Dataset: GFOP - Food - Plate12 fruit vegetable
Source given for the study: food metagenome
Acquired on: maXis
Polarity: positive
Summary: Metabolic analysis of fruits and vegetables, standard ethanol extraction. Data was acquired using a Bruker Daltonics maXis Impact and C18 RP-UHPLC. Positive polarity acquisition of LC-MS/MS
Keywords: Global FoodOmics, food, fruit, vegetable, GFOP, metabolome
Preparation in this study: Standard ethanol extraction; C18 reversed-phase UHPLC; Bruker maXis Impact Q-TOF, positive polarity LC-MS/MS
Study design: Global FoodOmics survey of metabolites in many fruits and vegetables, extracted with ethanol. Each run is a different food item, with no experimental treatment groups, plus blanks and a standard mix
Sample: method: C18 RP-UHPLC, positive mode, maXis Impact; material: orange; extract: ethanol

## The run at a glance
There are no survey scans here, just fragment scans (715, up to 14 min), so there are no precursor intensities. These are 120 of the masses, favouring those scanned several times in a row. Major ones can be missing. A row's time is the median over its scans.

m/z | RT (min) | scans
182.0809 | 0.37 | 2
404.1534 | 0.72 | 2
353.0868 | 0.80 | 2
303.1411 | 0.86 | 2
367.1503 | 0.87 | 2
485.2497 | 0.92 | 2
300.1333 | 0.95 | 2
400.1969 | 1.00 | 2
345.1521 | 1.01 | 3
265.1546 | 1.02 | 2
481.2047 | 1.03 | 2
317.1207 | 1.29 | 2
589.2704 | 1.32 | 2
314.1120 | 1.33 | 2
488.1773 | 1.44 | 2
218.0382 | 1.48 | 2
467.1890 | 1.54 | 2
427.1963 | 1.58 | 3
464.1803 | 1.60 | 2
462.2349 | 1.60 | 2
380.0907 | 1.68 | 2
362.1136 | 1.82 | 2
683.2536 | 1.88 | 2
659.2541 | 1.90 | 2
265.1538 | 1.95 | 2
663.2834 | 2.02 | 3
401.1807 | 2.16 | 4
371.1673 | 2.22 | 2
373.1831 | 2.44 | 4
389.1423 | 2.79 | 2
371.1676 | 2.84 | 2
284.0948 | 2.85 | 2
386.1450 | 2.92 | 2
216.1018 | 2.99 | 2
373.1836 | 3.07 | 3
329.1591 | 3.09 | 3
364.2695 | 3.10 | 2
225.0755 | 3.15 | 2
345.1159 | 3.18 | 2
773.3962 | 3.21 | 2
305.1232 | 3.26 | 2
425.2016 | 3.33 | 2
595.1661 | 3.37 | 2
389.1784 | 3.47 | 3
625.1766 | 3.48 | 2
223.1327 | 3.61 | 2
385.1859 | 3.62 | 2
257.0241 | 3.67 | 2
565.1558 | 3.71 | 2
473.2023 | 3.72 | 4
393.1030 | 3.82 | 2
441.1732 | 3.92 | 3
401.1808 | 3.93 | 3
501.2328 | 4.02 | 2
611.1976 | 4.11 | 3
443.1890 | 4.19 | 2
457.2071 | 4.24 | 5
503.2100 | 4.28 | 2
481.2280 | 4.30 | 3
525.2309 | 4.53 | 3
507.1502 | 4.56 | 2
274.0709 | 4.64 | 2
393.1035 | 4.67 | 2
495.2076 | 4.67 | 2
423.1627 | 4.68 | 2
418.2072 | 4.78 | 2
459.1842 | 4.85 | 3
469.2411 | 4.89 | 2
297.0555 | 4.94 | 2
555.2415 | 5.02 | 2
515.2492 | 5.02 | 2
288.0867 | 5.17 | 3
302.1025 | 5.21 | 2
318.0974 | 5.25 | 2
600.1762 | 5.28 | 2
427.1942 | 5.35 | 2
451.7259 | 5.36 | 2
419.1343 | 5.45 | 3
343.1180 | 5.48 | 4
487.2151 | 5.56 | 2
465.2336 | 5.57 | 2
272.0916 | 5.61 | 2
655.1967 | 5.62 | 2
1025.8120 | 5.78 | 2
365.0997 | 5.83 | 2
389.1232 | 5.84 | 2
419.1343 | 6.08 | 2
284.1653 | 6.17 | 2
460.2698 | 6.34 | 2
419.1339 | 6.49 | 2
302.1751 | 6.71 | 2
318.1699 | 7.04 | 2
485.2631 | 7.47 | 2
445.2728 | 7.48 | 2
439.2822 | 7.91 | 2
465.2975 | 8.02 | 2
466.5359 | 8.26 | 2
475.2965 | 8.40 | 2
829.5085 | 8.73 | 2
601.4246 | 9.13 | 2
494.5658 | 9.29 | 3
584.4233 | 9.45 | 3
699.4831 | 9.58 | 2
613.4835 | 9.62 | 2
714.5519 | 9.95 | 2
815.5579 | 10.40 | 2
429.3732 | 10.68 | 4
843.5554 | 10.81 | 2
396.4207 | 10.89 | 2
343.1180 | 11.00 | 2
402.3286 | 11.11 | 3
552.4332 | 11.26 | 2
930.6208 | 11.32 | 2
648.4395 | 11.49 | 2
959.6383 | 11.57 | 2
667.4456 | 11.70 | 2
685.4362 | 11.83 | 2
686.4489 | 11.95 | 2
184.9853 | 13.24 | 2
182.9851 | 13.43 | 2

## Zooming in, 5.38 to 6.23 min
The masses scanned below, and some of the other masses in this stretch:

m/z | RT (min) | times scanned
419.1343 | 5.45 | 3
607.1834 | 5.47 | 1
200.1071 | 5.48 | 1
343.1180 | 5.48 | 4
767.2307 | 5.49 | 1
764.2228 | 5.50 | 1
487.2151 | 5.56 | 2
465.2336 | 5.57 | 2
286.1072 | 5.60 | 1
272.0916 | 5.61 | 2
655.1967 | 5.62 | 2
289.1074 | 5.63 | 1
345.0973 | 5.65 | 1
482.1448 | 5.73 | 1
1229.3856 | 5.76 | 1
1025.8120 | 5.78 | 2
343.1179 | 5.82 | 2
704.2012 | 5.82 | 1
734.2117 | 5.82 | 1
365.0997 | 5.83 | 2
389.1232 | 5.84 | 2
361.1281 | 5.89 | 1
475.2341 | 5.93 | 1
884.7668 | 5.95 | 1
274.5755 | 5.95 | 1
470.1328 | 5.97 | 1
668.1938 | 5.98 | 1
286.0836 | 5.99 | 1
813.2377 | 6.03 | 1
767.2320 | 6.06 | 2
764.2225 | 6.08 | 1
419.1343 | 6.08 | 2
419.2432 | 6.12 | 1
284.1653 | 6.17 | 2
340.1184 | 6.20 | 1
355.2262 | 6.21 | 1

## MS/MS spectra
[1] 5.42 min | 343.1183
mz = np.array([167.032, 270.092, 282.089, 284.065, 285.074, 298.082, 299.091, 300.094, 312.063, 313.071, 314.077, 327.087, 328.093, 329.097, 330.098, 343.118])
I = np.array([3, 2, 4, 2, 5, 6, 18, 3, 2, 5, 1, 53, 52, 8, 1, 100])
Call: [M+H]+, C19H18O6, O(C)c1cc(-c2cc(=O)c3c(OC)cc(OC)cc3o2)ccc1OC, 5,7,3',4'-Tetramethoxyflavone [level 2] No standard was run, so an isomer is possible. Belongs to Phenylpropanoids and polyketides / Flavonoids.
Assigned peaks:
  m/z 343.118 C19H19O6+ (precursor)
  m/z 328.093 C18H16O6+•
  m/z 327.087 C18H15O6+
  m/z 313.071 C17H13O6+
  m/z 299.091 C17H15O5+
  m/z 298.082 C17H14O5+•

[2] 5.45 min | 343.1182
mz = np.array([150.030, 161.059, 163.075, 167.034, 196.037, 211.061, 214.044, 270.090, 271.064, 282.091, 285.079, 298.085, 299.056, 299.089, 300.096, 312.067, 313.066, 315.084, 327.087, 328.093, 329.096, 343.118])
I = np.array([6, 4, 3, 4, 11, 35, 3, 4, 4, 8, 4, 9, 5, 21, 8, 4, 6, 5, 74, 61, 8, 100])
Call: Likely COc1cc(OC)c2c(=O)cc(-c3ccc(OC)c(OC)c3)oc2c1 or a close isomer (C19H18O6, [M+H]+). Estimated probability 0.77. Likely class: Flavonoids. This scan alone may not settle the call.
Ranked candidates for C19H18O6 [M+H]+:
  COc1cc(OC)c2c(=O)cc(-c3ccc(OC)c(OC)c3)oc2c1 40%
  none of these 60%
Assigned peaks:
  m/z 343.118 C19H19O6+ (precursor)
  m/z 328.093 C18H16O6+•
  m/z 327.087 C18H15O6+
  m/z 299.056 C16H11O6+
  m/z 298.085 C17H14O5+•
  m/z 196.037 C9H8O5+•
  m/z 167.034 C8H7O4+
  m/z 163.075 C10H11O2+
  m/z 161.059 C10H9O2+

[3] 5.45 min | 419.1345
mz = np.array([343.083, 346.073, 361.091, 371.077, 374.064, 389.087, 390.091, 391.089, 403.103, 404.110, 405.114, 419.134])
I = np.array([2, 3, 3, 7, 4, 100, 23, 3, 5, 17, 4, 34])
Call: Ion formula C21H23O9+; adduct and structure open. Estimated probability 1.00. Likely class: Flavonoids.
Assigned peaks:
  m/z 419.134 C21H23O9+ (precursor)
  m/z 404.110 C20H20O9+•
  m/z 403.103 C20H19O9+
  m/z 389.087 C19H17O9+
  m/z 371.077 C19H15O8+

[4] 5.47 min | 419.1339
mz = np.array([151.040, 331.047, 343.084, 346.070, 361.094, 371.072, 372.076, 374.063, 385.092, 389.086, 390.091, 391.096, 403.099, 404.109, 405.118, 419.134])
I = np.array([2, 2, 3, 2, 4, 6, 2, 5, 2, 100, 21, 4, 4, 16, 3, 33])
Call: No formula scored well. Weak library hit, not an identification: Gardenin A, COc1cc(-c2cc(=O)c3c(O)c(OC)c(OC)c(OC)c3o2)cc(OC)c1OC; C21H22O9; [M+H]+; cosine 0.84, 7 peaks.

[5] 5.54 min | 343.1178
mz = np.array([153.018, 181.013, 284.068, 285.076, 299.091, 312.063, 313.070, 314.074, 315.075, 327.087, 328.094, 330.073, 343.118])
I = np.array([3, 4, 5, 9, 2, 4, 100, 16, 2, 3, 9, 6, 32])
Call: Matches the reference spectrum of 6-Demethoxytangeretin. Formula C19H18O6, ion [M+H]+, structure COc1ccc(-c2cc(=O)c3c(OC)cc(OC)c(OC)c3o2)cc1. A positional isomer or stereoisomer could give the same spectrum. (Phenylpropanoids and polyketides / Flavonoids).
Assigned peaks:
  m/z 343.118 C19H19O6+ (precursor)
  m/z 327.087 C18H15O6+
  m/z 313.070 C17H13O6+
  m/z 299.091 C17H15O5+
  m/z 285.076 C16H13O5+
  m/z 181.013 C8H5O5+
  m/z 153.018 C7H5O4+

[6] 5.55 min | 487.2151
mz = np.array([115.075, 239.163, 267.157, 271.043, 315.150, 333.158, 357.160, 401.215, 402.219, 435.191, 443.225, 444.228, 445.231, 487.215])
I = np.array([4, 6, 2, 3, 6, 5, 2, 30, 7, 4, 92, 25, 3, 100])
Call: Ion C21H36NaO11+, likely [M+Na]+ of C21H36O11; structure open. This ion alone may not settle the call. Estimated probability 0.82.
Assigned peaks:
  m/z 487.215 C21H36NaO11+ (precursor)
  m/z 443.225 C20H36NaO9+
  m/z 401.215 C18H34NaO8+
  m/z 239.163 C12H24NaO3+
  m/z 115.075 C6H11O2+

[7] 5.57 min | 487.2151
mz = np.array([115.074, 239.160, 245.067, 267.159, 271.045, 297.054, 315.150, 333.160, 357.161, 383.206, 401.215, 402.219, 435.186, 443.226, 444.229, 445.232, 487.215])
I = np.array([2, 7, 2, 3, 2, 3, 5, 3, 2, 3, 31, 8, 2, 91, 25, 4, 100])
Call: Ion C21H36NaO11+, likely [M+Na]+ of C21H36O11; structure open. This ion alone may not settle the call. Estimated probability 0.82.
Assigned peaks:
  m/z 487.215 C21H36NaO11+ (precursor)
  m/z 443.226 C20H36NaO9+
  m/z 401.215 C18H34NaO8+

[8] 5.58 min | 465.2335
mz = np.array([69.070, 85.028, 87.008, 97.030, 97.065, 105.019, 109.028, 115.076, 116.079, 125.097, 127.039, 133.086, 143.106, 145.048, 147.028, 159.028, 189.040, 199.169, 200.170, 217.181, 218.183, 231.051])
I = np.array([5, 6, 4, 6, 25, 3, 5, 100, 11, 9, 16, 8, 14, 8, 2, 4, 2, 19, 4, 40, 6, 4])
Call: Appears at about the same time as scan 6, and together they fit one molecule, C21H36O11, as [M+Na]+ there and [M+H]+ here. So this ion is probably C21H37O11+.
Assigned peaks:
  m/z 231.051 C9H11O7+
  m/z 217.181 C12H25O3+
  m/z 199.169 C12H23O2+
  m/z 159.028 C6H7O5+
  m/z 143.106 C8H15O2+
  m/z 133.086 C6H13O3+
  m/z 127.039 C6H7O3+
  m/z 125.097 C8H13O+
  m/z 115.076 C6H11O2+
  m/z 109.028 C6H5O2+
  m/z 97.065 C6H9O+
  m/z 87.008 C3H3O3+
  m/z 85.028 C4H5O2+
  m/z 69.070 C5H9+

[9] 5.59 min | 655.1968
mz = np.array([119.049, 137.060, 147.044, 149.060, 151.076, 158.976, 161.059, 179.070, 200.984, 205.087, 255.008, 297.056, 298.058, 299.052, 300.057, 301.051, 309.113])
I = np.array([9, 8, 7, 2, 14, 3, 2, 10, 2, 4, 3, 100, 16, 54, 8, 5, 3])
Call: By mass alone: 151.076 C9H11O2+, 137.060 C8H9O2+. No formula scored well. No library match.

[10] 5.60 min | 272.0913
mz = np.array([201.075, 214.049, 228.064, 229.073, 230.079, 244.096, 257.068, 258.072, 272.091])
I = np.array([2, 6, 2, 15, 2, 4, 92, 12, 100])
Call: Ion C15H14NO4+, likely [M+H]+ of C15H13NO4; structure open. Estimated probability 0.98.
Assigned peaks:
  m/z 272.091 C15H14NO4+ (precursor)
  m/z 257.068 C14H11NO4+•
  m/z 244.096 C14H14NO3+
  m/z 229.073 C13H11NO3+•
  m/z 214.049 C12H8NO3+

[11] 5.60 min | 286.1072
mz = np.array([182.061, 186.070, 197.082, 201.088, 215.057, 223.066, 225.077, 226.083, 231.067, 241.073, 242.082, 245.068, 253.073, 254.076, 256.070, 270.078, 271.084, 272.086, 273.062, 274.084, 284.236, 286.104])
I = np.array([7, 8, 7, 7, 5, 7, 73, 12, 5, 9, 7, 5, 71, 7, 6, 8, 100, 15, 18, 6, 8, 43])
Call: Ion formula probably C16H16NO4+. This spectrum alone may not be enough to confirm it. Estimated probability 0.58.
Assigned peaks:
  m/z 286.104 C16H16NO4+ (precursor)
  m/z 271.084 C15H13NO4+•
  m/z 253.073 C15H11NO3+•
  m/z 242.082 C14H12NO3+

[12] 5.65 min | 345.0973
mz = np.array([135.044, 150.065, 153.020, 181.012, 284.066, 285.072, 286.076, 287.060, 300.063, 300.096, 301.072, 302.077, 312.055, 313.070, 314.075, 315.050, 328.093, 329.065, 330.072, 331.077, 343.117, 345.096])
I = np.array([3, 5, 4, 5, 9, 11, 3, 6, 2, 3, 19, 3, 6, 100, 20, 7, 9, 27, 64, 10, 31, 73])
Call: Tentatively Eupatorin, COc1ccc(-c2cc(=O)c3c(O)c(OC)c(OC)cc3o2)cc1O (C18H16O7, [M+H]+). Estimated probability 0.57. Likely class: Flavonoids.
Ranked candidates for C18H16O7 [M+H]+:
  Eupatorin, COc1ccc(-c2cc(=O)c3c(O)c(OC)c(OC)cc3o2)cc1O 57%
  Cirsilineol, COc1cc(-c2cc(=O)c3c(O)c(OC)c(OC)cc3o2)ccc1O 9%
  none of these 34%
Assigned peaks:
  m/z 345.096 C18H17O7+ (precursor)
  m/z 330.072 C17H14O7+•
  m/z 329.065 C17H13O7+
  m/z 315.050 C16H11O7+
  m/z 313.070 C17H13O6+
  m/z 301.072 C16H13O6+
  m/z 181.012 C8H5O5+

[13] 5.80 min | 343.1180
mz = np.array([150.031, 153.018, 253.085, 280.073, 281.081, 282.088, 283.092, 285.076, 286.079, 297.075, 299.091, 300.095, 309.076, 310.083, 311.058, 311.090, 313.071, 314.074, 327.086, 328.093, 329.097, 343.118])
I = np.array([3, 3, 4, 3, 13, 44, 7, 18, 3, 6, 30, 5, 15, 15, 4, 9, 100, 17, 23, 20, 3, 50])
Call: Level 2: Scutellarein tetramethyl ether | C19H18O6 | [M+H]+ | COc1ccc(-c2cc(=O)c3c(OC)c(OC)c(OC)cc3o2)cc1. (Phenylpropanoids and polyketides / Flavonoids).
Assigned peaks:
  m/z 343.118 C19H19O6+ (precursor)
  m/z 328.093 C18H16O6+•
  m/z 327.086 C18H15O6+
  m/z 313.071 C17H13O6+
  m/z 311.090 C18H15O5+
  m/z 310.083 C18H14O5+•
  m/z 309.076 C18H13O5+
  m/z 299.091 C17H15O5+
  m/z 297.075 C17H13O5+
  m/z 285.076 C16H13O5+
  m/z 282.088 C17H14O4+•
  m/z 281.081 C17H13O4+
  m/z 253.085 C16H13O3+
  m/z 153.018 C7H5O4+

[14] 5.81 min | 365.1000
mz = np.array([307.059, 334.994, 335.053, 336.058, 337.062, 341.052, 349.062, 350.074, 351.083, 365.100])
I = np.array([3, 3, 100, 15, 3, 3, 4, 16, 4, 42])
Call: Elutes with scan 13, and together they fit one molecule, C19H18O6, as [M+H]+ there and [M+Na]+ here. From this scan alone: [M+Na]+ of C19H18O6; a weak lead is 6-Demethoxytangeretin, COc1ccc(-c2cc(=O)c3c(OC)cc(OC)c(OC)c3o2)cc1 or something close to it. Estimated probability 0.62. Likely class: Flavonoids.
Assigned peaks:
  m/z 365.100 C19H18NaO6+ (precursor)
  m/z 351.083 C18H16NaO6+
  m/z 350.074 C18H15NaO6+•
  m/z 335.053 C17H12NaO6+

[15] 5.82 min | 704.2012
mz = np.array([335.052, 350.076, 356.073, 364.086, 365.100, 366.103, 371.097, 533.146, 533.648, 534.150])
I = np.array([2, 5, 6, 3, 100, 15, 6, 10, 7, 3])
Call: Ranked ion formulas (unconfirmed): C22H43NO22P+ 0.09. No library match.

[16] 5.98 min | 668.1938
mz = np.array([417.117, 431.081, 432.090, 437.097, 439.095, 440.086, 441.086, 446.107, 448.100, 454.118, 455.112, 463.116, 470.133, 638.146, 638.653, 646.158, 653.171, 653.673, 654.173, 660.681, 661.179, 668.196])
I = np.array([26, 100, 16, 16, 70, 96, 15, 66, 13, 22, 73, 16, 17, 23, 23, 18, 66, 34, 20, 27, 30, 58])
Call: Ranked ion formulas (unconfirmed): C28H34N3O16+ 0.49. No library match.

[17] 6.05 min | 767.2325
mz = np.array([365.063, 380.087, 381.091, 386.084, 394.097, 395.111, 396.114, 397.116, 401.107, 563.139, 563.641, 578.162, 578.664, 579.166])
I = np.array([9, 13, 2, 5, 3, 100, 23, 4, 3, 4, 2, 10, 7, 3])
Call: Ion formula C40H40NaO14+; adduct and structure open. Estimated probability 1.00. Likely class: Flavonoids.
Assigned peaks:
  m/z 365.063 C18H14NaO7+

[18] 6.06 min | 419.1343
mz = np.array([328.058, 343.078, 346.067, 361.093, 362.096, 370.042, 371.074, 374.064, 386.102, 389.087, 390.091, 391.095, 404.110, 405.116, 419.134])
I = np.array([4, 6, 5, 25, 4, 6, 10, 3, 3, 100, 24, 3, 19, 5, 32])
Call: Ion C21H23O9+, likely [M+H]+ of C21H22O9; structure open. This scan alone may not settle the call. Estimated probability 0.77.
Assigned peaks:
  m/z 419.134 C21H23O9+ (precursor)
  m/z 404.110 C20H20O9+•
  m/z 389.087 C19H17O9+
  m/z 361.093 C18H17O8+

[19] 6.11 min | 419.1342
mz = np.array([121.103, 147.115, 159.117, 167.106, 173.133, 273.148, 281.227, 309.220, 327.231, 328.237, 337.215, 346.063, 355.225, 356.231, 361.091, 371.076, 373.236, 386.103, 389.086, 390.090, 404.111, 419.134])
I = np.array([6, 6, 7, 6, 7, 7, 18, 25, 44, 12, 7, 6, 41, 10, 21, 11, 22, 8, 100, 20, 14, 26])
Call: Ion C21H23O9+, likely [M+H]+ of C21H22O9; structure open. Some main peaks are unassigned, so the spectrum may be mixed.

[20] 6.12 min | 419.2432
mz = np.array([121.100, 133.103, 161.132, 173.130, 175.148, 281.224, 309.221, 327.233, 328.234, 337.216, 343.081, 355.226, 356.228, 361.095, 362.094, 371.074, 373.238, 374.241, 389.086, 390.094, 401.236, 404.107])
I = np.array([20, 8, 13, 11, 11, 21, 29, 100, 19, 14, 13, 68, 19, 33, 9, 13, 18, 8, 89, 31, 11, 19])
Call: Mass differences fit CH2O2 to 373.238, CH2O2 + H2O to 355.226. By mass alone: 161.132 C12H17+. No formula scored well. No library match.

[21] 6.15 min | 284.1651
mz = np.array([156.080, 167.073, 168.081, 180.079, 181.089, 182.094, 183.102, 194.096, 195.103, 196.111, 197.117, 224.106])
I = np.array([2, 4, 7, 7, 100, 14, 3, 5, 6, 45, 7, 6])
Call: Ion C18H22NO2+, likely [M+H]+ of C18H21NO2; structure open. Estimated probability 0.87.
Assigned peaks:
  m/z 224.106 C15H14NO+
  m/z 196.111 C14H14N+
  m/z 194.096 C14H12N+
  m/z 181.089 C13H11N+•
  m/z 168.081 C12H10N+

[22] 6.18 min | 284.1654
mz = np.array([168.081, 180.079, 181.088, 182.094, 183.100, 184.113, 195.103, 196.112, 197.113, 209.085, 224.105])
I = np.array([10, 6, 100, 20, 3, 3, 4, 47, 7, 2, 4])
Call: Ion C18H22NO2+, likely [M+H]+ of C18H21NO2; structure open. Estimated probability 0.87.
Assigned peaks:
  m/z 196.112 C14H14N+
  m/z 181.088 C13H11N+•
  m/z 168.081 C12H10N+

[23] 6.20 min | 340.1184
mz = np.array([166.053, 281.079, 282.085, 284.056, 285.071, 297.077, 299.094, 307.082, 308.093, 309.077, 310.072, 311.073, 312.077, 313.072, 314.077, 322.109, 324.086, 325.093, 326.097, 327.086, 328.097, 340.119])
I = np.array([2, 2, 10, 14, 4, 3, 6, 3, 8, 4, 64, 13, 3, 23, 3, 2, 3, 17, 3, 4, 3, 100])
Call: Mass differences fit CH4O to 308.093, C4H8 to 284.056. No formula scored well. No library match.

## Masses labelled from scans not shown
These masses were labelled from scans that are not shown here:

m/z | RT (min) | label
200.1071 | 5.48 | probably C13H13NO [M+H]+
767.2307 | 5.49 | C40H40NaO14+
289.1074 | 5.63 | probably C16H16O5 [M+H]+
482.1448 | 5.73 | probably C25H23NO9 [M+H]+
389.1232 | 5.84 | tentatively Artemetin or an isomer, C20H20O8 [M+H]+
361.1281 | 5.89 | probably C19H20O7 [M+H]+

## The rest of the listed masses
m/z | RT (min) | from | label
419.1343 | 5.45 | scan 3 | C21H23O9+
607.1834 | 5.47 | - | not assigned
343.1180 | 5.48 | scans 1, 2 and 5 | putatively 5,7,3',4'-Tetramethoxyflavone, C19H18O6 [M+H]+
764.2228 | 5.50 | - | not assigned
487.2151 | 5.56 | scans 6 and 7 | probably C21H36O11 [M+Na]+
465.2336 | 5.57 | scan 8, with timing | probably [M+H]+ of the molecule that gives 487.2151 (C21H36O11)
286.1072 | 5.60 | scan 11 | tentatively C16H16NO4+
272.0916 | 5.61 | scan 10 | probably C15H13NO4 [M+H]+
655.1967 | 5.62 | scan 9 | not assigned
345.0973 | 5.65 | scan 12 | tentatively Eupatorin, C18H16O7 [M+H]+
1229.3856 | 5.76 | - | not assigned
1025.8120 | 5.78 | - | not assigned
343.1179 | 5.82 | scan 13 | putatively Scutellarein tetramethyl ether, C19H18O6 [M+H]+
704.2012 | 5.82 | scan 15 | not assigned
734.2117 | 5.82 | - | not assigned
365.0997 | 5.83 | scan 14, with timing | tentatively 6-Demethoxytangeretin or an isomer, C19H18O6 [M+Na]+, though it may just be [M+Na]+ of the molecule that gives 343.1179 (putatively Scutellarein tetramethyl ether)
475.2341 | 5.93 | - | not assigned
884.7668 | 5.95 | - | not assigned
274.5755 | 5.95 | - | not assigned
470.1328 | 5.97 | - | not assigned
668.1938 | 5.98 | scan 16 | not assigned
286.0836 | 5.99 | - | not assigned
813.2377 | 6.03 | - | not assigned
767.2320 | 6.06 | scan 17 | C40H40NaO14+
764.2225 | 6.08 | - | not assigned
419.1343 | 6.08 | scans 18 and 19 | probably C21H22O9 [M+H]+
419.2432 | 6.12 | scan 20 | not assigned
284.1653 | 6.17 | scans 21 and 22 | probably C18H21NO2 [M+H]+
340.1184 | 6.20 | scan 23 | not assigned
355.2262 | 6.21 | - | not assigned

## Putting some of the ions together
- At 5.56 min, 2 masses probably come from one molecule, C21H36O11: 487.2151 [M+Na]+ and 465.2336 [M+H]+.